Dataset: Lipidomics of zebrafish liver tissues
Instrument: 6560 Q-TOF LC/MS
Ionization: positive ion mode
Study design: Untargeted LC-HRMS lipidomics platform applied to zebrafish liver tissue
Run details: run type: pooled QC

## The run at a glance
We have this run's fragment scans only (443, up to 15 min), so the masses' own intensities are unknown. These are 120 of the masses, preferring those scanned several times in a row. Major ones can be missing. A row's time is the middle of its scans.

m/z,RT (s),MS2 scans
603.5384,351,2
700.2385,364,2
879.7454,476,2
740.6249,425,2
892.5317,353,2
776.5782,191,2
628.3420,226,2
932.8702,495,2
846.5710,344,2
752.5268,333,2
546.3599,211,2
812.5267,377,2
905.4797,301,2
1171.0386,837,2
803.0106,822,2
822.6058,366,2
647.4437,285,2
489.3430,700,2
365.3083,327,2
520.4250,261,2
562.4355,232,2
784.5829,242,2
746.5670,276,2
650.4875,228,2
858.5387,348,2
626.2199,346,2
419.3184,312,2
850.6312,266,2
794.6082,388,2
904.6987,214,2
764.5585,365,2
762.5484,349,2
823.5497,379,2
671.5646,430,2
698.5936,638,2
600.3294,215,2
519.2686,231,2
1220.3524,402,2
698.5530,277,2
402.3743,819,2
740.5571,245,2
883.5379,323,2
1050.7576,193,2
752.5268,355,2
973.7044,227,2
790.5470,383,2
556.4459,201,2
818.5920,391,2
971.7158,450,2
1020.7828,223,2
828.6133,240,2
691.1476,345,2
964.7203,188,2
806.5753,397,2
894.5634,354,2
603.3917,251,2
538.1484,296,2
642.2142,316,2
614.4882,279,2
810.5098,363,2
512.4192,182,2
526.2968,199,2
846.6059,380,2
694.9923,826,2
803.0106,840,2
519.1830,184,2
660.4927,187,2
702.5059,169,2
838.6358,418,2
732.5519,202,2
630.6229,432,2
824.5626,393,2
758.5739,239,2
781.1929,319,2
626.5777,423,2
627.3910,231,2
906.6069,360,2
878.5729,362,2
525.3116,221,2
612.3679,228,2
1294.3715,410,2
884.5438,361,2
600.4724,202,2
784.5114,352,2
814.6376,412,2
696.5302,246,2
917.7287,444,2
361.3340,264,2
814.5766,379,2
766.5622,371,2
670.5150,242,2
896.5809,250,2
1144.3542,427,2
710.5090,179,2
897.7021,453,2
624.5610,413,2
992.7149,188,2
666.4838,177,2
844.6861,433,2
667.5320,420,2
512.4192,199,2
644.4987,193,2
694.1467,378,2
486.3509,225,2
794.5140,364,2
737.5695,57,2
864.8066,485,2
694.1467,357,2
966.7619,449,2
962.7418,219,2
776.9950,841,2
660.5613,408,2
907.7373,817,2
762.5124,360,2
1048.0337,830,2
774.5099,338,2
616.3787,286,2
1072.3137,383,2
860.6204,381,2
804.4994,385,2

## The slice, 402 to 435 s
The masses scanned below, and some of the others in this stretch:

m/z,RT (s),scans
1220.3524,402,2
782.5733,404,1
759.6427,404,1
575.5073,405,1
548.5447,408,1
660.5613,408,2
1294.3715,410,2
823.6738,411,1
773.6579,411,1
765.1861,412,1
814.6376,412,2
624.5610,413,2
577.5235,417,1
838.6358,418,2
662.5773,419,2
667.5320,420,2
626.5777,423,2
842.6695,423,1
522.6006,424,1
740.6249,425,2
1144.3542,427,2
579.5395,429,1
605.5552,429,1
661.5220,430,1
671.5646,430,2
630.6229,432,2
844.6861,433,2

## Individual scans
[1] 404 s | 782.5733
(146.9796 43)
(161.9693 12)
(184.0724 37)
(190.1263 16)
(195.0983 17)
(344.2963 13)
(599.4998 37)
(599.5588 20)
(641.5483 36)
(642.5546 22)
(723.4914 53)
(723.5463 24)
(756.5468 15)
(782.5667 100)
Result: Precursor loses C3H9N to 723.4914, C2H8NO4P to 641.5483. Fragments: 723.4914 C39H73NaO8P+, 641.5483 C40H74NaO4+, 599.5588 C37H75O5+, 195.0983 C9H16NaO3+. Best ion formula, uncertain: C42H82NNaO8P+.

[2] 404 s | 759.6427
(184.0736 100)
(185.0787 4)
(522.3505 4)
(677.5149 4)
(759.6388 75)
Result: SM 38:1;O2, C43H87N2O6P, [M+H]+; sphingomyelin by its class-specific fragments.

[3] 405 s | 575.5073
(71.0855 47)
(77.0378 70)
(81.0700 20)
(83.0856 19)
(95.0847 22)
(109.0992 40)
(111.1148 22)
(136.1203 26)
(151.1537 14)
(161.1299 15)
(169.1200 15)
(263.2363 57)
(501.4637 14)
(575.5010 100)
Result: Assigned product ions: 263.2363 C18H31O+, 95.0847 C7H11+, 77.0378 C6H5+, 71.0855 C5H11+. Best ion formula, uncertain: C37H67O4+.

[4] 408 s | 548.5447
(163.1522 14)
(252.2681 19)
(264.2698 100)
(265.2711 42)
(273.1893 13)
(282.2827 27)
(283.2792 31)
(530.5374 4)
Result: Assigned product ions: 264.2698 C18H34N+, 252.2681 C17H34N+. The fragments point to ceramide: Cer 18:1;O2/18:0, C36H71NO3, [M+H-H2O]+.

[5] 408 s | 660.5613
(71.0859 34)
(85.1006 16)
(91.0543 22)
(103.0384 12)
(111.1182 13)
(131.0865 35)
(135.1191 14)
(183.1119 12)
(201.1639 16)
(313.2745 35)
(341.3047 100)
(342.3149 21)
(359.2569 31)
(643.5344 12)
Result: Peaks explained: 359.2569 C23H35O3+, 341.3047 C21H41O3+, 313.2745 C19H37O3+, 71.0859 C5H11+. Ion formula C41H74NO5+; adduct and structure open. Class: Glycerolipids.

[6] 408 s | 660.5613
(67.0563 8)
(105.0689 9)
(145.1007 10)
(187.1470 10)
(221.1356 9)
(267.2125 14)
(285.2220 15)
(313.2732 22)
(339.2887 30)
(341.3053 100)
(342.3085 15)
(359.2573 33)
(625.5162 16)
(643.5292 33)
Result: Fragments: 643.5292 C41H71O5+, 359.2573 C23H35O3+, 341.3053 C21H41O3+. Level 3: DG 18:0_20:5 | C41H70O5 | [M+NH4]+.

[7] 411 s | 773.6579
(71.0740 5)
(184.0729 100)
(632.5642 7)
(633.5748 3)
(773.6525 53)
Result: Level 3: SM 39:1;O2 | C44H89N2O6P | [M+H]+.

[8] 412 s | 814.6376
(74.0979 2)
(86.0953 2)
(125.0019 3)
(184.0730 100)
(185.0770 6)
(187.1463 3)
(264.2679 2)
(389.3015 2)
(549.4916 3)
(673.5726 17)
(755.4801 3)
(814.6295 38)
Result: Peaks explained: 673.5726 C43H77O5+, 184.0730 C5H15NO4P+. Lipid: PC 38:2 (C46H88NO8P, [M+H]+).

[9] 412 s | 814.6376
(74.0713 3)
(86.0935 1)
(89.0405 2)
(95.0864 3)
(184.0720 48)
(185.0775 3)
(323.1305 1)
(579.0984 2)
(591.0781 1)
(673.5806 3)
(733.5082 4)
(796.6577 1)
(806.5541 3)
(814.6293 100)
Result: Fragment formulas: 184.0720 C5H15NO4P+, 95.0864 C7H11+. PC 38:2, C46H88NO8P, [M+H]+; phosphatidylcholine by its class-specific fragments.

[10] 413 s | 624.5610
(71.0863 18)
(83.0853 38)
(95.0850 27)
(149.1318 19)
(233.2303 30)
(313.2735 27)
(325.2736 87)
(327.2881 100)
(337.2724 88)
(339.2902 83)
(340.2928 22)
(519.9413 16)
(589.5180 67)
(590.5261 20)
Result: Assigned product ions: 589.5180 C38H69O4+, 339.2902 C21H39O3+, 337.2724 C21H37O3+, 327.2881 C20H39O3+, 325.2736 C20H37O3+, 83.0853 C6H11+. Level 3: DG 35:2 | C38H70O5 | [M+NH4]+.

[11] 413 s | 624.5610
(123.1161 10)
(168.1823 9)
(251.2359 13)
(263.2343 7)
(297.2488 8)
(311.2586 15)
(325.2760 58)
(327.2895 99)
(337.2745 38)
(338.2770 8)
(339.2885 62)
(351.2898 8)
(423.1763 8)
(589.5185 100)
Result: Fragment formulas: 589.5185 C38H69O4+, 327.2895 C20H39O3+. Ion formula C38H74NO5+; adduct and structure open. Class: Glycerolipids.

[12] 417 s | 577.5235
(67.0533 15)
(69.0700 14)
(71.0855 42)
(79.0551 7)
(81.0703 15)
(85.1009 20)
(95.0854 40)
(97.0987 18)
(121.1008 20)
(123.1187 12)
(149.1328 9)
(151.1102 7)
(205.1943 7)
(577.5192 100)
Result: Fragment formulas: 121.1008 C9H13+, 95.0854 C7H11+, 85.1009 C6H13+, 81.0703 C6H9+, 71.0855 C5H11+, 67.0533 C5H7+. Ion formula C37H69O4+; adduct and structure open. Class: Glycerolipids.

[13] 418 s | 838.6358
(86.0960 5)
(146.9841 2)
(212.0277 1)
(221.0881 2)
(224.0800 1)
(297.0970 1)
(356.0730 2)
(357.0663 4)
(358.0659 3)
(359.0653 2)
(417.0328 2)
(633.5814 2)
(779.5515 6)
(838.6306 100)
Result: Precursor loses C3H9N to 779.5515. Fragment formulas: 779.5515 C43H81NaO8P+, 146.9841 C4H4O4P+, 86.0960 C5H12N+. Likely the lipid PC 38:1 (C46H90NO8P, [M+Na]+).

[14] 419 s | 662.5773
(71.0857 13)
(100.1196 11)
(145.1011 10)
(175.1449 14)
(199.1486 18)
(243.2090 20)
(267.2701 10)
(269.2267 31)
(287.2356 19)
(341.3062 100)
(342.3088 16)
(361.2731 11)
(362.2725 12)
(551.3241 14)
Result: Peaks explained: 341.3062 C21H41O3+, 287.2356 C20H31O+, 269.2267 C20H29+, 243.2090 C18H27+, 199.1486 C15H19+, 71.0857 C5H11+. diacylglycerol; DG 18:0_20:4; C41H72O5; [M+NH4]+.

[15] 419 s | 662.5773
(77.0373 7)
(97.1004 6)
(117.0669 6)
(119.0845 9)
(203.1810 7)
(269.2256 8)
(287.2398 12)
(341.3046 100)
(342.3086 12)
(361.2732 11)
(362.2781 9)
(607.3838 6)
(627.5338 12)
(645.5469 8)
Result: Assigned product ions: 645.5469 C41H73O5+, 627.5338 C41H71O4+, 361.2732 C23H37O3+, 341.3046 C21H41O3+, 269.2256 C20H29+, 119.0845 C9H11+. Fragments are those of a diacylglycerol. Mass fits DG 18:0_20:4, C41H72O5, as [M+NH4]+. Double-bond positions are not determined.

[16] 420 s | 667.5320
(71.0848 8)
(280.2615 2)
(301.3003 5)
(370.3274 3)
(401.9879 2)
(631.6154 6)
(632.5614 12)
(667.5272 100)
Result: Elutes with scan 14, and together they fit one molecule, C41H72O5, as [M+NH4]+ there and [M+Na]+ here. That would make the ion C41H72NaO5+.

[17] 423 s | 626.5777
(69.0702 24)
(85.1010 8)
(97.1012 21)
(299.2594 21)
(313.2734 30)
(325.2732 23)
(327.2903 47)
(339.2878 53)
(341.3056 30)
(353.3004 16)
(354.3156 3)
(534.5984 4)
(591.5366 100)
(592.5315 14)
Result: Assigned product ions: 591.5366 C38H71O4+, 341.3056 C21H41O3+, 339.2878 C21H39O3+, 327.2903 C20H39O3+. Lipid: DG 35:1 (C38H72O5, [M+NH4]+).

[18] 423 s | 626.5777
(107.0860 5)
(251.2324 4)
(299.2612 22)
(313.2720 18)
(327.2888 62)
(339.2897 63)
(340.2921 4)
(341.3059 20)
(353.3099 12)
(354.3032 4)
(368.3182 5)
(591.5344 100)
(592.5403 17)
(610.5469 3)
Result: Peaks explained: 591.5344 C38H71O4+, 339.2897 C21H39O3+. Ion formula C38H76NO5+; adduct and structure open.

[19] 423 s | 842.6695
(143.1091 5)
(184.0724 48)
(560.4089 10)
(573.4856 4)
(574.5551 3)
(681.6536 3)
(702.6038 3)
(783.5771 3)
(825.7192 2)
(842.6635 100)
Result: Peaks explained: 702.6038 C44H80NO5+, 681.6536 C47H85O2+, 574.5551 C38H72NO2+, 573.4856 C37H65O4+, 560.4089 C30H59NO6P+, 184.0724 C5H15NO4P+. phosphatidylcholine; PC 40:2; C48H92NO8P; [M+H]+. Sum composition; the individual chains are not resolved.

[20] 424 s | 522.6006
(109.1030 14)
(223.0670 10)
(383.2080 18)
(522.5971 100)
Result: Best ion formula, uncertain: C36H76N+.

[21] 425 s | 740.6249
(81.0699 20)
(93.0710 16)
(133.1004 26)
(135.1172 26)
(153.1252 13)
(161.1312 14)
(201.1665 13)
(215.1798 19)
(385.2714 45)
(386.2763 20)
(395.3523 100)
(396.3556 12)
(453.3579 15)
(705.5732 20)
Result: Peaks explained: 395.3523 C25H47O3+, 385.2714 C25H37O3+, 135.1172 C10H15+, 133.1004 C10H13+. Ion C47H82NO5+, likely [M+NH4]+ of C47H78O5; structure open. Class: Glycerolipids.

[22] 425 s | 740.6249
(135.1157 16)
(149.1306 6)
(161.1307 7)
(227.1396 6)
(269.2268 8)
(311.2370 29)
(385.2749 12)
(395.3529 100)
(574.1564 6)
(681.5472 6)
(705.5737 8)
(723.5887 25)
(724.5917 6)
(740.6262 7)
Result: Peaks explained: 723.5887 C47H79O5+, 395.3529 C25H47O3+, 311.2370 C22H31O+. Ion C47H82NO5+, likely [M+NH4]+ of C47H78O5; structure open. Class: Glycerolipids.

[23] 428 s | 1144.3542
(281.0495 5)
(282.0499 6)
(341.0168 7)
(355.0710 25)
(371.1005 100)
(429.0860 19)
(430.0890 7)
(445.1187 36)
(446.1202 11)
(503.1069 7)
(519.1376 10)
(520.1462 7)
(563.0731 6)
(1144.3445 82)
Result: Likely siloxane background ion.

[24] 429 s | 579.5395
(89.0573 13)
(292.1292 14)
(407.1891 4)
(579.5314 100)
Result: Ion formula C37H71O4+; adduct and structure open. This scan alone may not settle the call.

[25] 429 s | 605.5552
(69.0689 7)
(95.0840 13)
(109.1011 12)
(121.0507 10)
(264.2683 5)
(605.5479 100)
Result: Best ion formula, uncertain: C39H73O4+. This scan alone may not settle the call.

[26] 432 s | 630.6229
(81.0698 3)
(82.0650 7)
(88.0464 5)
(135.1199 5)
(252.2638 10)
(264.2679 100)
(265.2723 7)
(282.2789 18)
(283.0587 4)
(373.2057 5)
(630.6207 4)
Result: Cer 18:1;O2/24:1, C42H81NO3, [M+H-H2O]+; ceramide by its class-specific fragments.

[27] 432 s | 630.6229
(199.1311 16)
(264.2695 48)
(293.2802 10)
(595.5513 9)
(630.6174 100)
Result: Likely the lipid Cer 42:2;O2 (C42H81NO3, [M+H-H2O]+).

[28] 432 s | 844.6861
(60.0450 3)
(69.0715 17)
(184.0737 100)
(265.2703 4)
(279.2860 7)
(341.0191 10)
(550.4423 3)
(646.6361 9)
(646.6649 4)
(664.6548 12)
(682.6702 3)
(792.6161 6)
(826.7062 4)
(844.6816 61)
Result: PC 40:1, C48H94NO8P, [M+H]+; phosphatidylcholine by its class-specific fragments.

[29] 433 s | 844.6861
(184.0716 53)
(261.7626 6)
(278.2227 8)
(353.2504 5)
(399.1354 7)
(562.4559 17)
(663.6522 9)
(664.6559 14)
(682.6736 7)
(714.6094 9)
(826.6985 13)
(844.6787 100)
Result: Peaks explained: 664.6559 C43H86NO3+, 562.4559 C31H65NO5P+. PC 40:1, C48H94NO8P, [M+H]+; phosphatidylcholine by its class-specific fragments.

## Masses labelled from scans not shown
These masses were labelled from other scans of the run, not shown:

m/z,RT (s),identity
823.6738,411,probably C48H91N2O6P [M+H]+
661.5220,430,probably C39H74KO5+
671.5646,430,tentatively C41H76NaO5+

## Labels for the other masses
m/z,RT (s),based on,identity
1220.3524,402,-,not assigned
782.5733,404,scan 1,tentatively C42H82NNaO8P+
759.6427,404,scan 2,"SM 38:1;O2, C43H87N2O6P [M+H]+"
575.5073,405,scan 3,tentatively C37H67O4+
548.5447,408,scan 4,"Cer 18:1;O2/18:0, C36H71NO3 [M+H-H2O]+"
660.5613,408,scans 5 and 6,"DG 18:0_20:5, C41H70O5 [M+NH4]+"
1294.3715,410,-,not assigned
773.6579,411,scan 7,"SM 39:1;O2, C44H89N2O6P [M+H]+"
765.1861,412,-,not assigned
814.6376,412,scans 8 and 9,"PC 38:2, C46H88NO8P [M+H]+"
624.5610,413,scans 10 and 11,"DG 35:2, C38H70O5 [M+NH4]+"
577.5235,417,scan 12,C37H69O4+
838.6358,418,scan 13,"likely PC 38:1, C46H90NO8P [M+Na]+"
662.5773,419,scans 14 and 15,"DG 18:0_20:4, C41H72O5 [M+NH4]+"
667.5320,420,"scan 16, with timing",probably [M+Na]+ of the molecule that gives 662.5773 (DG 18:0_20:4)
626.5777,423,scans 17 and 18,"DG 35:1, C38H72O5 [M+NH4]+"
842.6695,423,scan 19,"PC 40:2, C48H92NO8P [M+H]+"
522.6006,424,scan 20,tentatively C36H76N+
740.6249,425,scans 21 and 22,probably C47H78O5 [M+NH4]+
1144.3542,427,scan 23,probably a siloxane background ion
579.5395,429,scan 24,probably C37H71O4+
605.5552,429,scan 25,tentatively C39H73O4+
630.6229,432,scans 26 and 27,"Cer 18:1;O2/24:1, C42H81NO3 [M+H-H2O]+"
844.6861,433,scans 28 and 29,"PC 40:1, C48H94NO8P [M+H]+"

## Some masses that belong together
- At 419 s, 2 masses probably come from one molecule, DG 18:0_20:4 (C41H72O5): 662.5773 [M+NH4]+ and 667.5320 [M+Na]+.